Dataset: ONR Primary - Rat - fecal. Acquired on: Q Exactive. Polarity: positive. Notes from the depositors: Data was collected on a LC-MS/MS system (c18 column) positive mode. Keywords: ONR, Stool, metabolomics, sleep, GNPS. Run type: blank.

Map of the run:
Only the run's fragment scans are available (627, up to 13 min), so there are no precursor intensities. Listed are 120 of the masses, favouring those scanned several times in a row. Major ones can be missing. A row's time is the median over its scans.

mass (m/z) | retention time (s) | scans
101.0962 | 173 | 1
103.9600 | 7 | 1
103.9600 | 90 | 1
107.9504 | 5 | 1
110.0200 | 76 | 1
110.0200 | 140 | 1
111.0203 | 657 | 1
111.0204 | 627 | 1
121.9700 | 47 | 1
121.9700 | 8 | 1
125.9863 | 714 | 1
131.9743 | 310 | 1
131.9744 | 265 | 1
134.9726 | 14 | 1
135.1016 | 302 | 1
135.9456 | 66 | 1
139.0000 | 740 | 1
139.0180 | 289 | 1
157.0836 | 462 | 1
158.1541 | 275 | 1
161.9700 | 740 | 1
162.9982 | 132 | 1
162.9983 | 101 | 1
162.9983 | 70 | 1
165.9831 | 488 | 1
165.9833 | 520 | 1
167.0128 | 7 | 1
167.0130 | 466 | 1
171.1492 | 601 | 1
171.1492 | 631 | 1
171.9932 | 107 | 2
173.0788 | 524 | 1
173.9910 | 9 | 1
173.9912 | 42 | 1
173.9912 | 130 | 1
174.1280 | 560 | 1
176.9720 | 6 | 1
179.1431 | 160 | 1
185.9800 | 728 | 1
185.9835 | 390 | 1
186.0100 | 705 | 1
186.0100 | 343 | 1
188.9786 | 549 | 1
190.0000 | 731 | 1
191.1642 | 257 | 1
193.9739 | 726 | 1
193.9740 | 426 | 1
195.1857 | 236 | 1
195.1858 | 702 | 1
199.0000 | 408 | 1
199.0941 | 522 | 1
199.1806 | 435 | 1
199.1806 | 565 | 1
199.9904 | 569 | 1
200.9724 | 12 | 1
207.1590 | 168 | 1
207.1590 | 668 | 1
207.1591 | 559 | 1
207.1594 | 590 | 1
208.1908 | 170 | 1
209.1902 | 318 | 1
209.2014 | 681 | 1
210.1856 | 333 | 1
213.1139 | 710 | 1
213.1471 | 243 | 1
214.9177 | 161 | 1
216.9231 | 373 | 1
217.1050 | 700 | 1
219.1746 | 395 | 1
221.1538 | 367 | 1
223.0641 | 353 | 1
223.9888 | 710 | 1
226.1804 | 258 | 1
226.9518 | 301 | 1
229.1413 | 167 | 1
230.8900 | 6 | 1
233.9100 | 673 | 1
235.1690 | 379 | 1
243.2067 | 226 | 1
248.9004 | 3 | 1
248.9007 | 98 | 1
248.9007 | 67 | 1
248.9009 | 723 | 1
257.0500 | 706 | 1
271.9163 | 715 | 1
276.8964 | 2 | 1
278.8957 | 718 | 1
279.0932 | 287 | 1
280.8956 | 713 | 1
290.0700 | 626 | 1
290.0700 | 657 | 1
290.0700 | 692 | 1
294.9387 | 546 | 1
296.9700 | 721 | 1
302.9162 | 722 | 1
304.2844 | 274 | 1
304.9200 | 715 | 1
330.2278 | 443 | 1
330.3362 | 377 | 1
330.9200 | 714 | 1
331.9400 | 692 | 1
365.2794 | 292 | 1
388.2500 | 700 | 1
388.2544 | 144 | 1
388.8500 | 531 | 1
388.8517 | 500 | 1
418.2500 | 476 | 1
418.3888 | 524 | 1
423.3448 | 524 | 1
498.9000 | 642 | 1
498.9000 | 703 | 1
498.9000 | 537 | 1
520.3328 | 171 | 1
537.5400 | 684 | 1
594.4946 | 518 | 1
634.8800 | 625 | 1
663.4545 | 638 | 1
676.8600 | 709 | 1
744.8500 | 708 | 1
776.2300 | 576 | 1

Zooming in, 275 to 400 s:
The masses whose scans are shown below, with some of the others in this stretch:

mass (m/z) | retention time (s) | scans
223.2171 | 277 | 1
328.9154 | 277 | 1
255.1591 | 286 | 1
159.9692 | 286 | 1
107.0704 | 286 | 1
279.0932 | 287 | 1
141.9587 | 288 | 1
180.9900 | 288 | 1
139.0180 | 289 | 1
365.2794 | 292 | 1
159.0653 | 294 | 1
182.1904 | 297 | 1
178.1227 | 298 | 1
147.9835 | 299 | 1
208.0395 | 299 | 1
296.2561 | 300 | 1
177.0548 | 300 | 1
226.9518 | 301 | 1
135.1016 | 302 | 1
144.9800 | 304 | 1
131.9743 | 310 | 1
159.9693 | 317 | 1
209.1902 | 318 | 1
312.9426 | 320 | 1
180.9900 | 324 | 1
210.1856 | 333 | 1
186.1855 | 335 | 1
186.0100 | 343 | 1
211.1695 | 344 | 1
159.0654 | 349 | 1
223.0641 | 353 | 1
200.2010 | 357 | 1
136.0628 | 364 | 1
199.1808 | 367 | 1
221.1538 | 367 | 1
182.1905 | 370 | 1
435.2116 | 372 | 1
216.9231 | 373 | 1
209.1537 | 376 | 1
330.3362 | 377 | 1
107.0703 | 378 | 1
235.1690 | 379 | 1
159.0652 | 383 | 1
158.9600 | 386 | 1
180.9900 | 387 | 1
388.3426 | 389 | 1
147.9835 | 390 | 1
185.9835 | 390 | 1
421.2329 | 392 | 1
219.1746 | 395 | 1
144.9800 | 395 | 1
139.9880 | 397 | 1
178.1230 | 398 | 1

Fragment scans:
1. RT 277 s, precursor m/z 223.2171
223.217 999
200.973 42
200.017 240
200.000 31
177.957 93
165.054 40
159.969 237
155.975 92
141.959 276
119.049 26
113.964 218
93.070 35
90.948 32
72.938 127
Ion formula C14H27N2+; adduct and structure open. This scan alone may not settle the call.

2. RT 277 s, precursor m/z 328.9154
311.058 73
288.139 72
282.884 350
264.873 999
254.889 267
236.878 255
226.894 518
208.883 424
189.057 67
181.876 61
Likely inorganic or metal-containing ion.

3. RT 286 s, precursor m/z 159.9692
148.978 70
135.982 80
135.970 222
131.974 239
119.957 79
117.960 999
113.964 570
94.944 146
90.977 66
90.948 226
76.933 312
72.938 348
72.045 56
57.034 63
Likely inorganic or metal-containing ion.

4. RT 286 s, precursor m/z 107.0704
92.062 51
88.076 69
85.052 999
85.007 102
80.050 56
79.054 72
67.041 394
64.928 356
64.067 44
Formula: undetermined. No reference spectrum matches.

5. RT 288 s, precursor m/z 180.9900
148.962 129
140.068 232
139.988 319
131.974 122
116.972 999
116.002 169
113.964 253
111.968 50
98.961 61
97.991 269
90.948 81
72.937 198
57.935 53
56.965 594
Likely inorganic or metal-containing ion.

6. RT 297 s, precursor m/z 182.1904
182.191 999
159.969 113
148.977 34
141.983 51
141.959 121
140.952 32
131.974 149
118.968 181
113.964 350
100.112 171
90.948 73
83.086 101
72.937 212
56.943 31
Ion formula C12H24N+; adduct and structure open.

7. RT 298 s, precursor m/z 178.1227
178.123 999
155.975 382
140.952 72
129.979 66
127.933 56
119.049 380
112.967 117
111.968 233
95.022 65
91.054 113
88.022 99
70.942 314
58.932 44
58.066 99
Tentative composition C11H16NO+.

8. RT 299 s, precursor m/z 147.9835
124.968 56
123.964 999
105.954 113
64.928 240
Likely inorganic or metal-containing ion.

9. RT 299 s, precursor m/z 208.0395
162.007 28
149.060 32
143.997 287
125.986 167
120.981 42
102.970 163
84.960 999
Likely calcium adduct ion: CaC7H10N3O2+.

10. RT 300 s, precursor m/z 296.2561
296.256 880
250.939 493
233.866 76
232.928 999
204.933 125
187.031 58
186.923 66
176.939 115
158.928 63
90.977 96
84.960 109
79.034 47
Likely inorganic or metal-containing ion.

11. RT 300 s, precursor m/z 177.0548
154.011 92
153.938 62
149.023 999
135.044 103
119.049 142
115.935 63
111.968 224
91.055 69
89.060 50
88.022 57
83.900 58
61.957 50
Likely Monoethyl phthalate, CCOC(=O)c1ccccc1C(=O)O (C10H10O4, [M+H-H2O]+).
Candidates for C10H10O4 [M+H-H2O]+, with the chance of each:
- Monoethyl phthalate, CCOC(=O)c1ccccc1C(=O)O (0.71)
- something else (0.29)
Peak formulas, by exact mass:
- 91.055 = C7H7+ (C3H2O3 lost)
- 119.049 = C8H7O+ (C2H2O2 lost)
- 135.044 = C8H7O2+ (C2H2O lost)
- 149.023 = C8H5O3+ (C2H4 lost)

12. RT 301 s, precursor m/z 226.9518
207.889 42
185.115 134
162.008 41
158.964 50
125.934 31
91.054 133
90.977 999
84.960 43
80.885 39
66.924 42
Likely salt cluster ion.

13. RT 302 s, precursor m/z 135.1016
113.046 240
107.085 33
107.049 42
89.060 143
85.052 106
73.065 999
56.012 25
Likely 2-(2-Ethoxyethoxy)ethanol, CCOCCOCCO (C6H14O3, [M+H]+).
Candidates for C6H14O3 [M+H]+, with the chance of each:
- 2-(2-Ethoxyethoxy)ethanol, CCOCCOCCO (0.78)
- something else (0.22)
Peak formulas, by exact mass:
- 73.065 = C4H9O+ (C2H6O2 lost)
- 89.060 = C4H9O2+ (C2H6O lost)

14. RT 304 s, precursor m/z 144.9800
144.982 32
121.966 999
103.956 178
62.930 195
Likely inorganic or metal-containing ion. This scan alone may not settle the call.

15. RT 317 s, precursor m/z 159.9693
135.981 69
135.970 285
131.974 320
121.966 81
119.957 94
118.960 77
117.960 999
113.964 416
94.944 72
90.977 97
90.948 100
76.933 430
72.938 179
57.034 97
Likely inorganic or metal-containing ion.

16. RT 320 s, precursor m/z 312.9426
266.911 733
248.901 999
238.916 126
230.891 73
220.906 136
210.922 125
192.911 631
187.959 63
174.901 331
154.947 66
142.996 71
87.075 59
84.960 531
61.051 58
Likely inorganic or metal-containing ion.

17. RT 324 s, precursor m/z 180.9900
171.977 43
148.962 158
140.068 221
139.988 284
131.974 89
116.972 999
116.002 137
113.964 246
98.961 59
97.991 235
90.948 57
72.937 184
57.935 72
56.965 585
Likely inorganic or metal-containing ion.

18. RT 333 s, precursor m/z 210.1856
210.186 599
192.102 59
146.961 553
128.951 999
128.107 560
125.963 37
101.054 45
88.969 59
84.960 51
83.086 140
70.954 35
Likely inorganic or metal-containing ion.

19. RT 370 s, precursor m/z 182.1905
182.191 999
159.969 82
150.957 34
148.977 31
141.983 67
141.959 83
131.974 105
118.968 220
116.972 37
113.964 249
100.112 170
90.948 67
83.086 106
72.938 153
Ion formula C12H24N+; adduct and structure open.

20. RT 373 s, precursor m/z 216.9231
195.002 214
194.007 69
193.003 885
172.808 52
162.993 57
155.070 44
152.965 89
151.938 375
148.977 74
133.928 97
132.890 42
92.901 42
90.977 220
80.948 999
Likely inorganic or metal-containing ion.

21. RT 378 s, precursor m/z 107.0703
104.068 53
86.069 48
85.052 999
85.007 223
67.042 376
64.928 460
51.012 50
Tentative composition C4H11O3+. Possibly formed in the source. Some main peaks are unassigned, so the spectrum may be mixed.

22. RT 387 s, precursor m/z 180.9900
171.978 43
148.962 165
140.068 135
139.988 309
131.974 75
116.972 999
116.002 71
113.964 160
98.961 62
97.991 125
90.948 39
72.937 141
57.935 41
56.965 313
Likely inorganic or metal-containing ion.

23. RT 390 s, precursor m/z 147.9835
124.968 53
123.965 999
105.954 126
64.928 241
Likely inorganic or metal-containing ion.

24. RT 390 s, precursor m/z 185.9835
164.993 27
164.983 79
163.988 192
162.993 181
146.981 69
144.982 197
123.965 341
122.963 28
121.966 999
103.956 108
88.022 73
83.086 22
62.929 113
Likely inorganic or metal-containing ion.

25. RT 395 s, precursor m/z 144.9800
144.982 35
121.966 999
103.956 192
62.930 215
Likely inorganic or metal-containing ion. This scan alone may not settle the call.

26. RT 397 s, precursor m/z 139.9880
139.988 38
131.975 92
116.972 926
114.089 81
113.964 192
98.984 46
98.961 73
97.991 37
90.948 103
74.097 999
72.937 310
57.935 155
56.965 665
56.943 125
Likely inorganic or metal-containing ion.

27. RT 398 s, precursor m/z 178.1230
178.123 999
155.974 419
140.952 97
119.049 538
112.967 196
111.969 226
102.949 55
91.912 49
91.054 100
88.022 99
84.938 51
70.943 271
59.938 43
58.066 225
Ion formula C11H16NO+; adduct and structure open.

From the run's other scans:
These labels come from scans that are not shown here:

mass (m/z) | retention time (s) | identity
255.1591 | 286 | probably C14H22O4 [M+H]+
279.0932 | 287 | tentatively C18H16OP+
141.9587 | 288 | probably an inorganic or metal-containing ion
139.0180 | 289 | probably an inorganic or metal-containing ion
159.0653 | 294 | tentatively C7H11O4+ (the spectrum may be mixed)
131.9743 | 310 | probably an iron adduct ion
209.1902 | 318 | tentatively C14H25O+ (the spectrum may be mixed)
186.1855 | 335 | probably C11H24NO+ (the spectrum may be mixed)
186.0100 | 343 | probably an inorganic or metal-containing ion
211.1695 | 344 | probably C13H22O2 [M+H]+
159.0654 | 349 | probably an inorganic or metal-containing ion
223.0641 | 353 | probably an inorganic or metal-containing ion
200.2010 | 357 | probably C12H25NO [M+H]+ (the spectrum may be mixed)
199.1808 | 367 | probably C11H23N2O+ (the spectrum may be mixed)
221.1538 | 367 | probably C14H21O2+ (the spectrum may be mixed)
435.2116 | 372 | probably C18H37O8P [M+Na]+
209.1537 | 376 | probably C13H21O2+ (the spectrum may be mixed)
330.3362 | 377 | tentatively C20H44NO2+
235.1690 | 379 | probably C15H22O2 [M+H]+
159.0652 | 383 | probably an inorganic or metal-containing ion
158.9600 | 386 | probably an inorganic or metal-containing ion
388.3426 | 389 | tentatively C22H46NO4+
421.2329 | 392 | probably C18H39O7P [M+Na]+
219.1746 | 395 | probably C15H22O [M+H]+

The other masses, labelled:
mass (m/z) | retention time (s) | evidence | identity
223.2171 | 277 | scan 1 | probably C14H27N2+
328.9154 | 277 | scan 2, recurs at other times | probably an inorganic or metal-containing ion (perhaps background, or a peak's tail)
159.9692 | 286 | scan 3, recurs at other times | probably an inorganic or metal-containing ion (perhaps background, or a peak's tail)
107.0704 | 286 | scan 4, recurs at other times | no label (perhaps background, or a peak's tail)
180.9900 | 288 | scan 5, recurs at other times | probably an inorganic or metal-containing ion (perhaps background, or a peak's tail)
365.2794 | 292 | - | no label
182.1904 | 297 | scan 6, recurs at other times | probably C12H24N+ (perhaps background, or a peak's tail)
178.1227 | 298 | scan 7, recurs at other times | tentatively C11H16NO+ (perhaps background, or a peak's tail)
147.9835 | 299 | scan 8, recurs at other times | probably an inorganic or metal-containing ion (perhaps background, or a peak's tail)
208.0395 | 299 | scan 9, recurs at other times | probably a calcium adduct ion (perhaps background, or a peak's tail)
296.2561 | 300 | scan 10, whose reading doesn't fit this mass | no label
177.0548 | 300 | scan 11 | likely Monoethyl phthalate, C10H10O4 [M+H-H2O]+, usually a lab contaminant
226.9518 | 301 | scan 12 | probably a salt cluster ion
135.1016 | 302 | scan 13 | likely 2-(2-Ethoxyethoxy)ethanol, C6H14O3 [M+H]+, usually a lab contaminant
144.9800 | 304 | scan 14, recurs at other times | probably an inorganic or metal-containing ion (perhaps background, or a peak's tail)
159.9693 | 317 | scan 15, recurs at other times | probably an inorganic or metal-containing ion (perhaps background, or a peak's tail)
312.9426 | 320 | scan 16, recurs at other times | probably an inorganic or metal-containing ion (perhaps background, or a peak's tail)
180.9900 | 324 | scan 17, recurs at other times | probably an inorganic or metal-containing ion (perhaps background, or a peak's tail)
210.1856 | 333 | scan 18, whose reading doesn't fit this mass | no label
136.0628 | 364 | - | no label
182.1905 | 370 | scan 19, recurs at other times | probably C12H24N+ (perhaps background, or a peak's tail)
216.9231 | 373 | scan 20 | probably an inorganic or metal-containing ion
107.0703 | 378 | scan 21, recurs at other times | tentatively C4H11O3+ (the spectrum may be mixed) (perhaps background, or a peak's tail)
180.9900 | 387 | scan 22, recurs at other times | probably an inorganic or metal-containing ion (perhaps background, or a peak's tail)
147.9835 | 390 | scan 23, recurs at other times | probably an inorganic or metal-containing ion (perhaps background, or a peak's tail)
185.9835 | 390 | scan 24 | probably an inorganic or metal-containing ion
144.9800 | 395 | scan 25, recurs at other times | probably an inorganic or metal-containing ion (perhaps background, or a peak's tail)
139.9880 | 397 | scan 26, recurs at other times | probably an inorganic or metal-containing ion (perhaps background, or a peak's tail)
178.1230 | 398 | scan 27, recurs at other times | probably C11H16NO+ (perhaps background, or a peak's tail)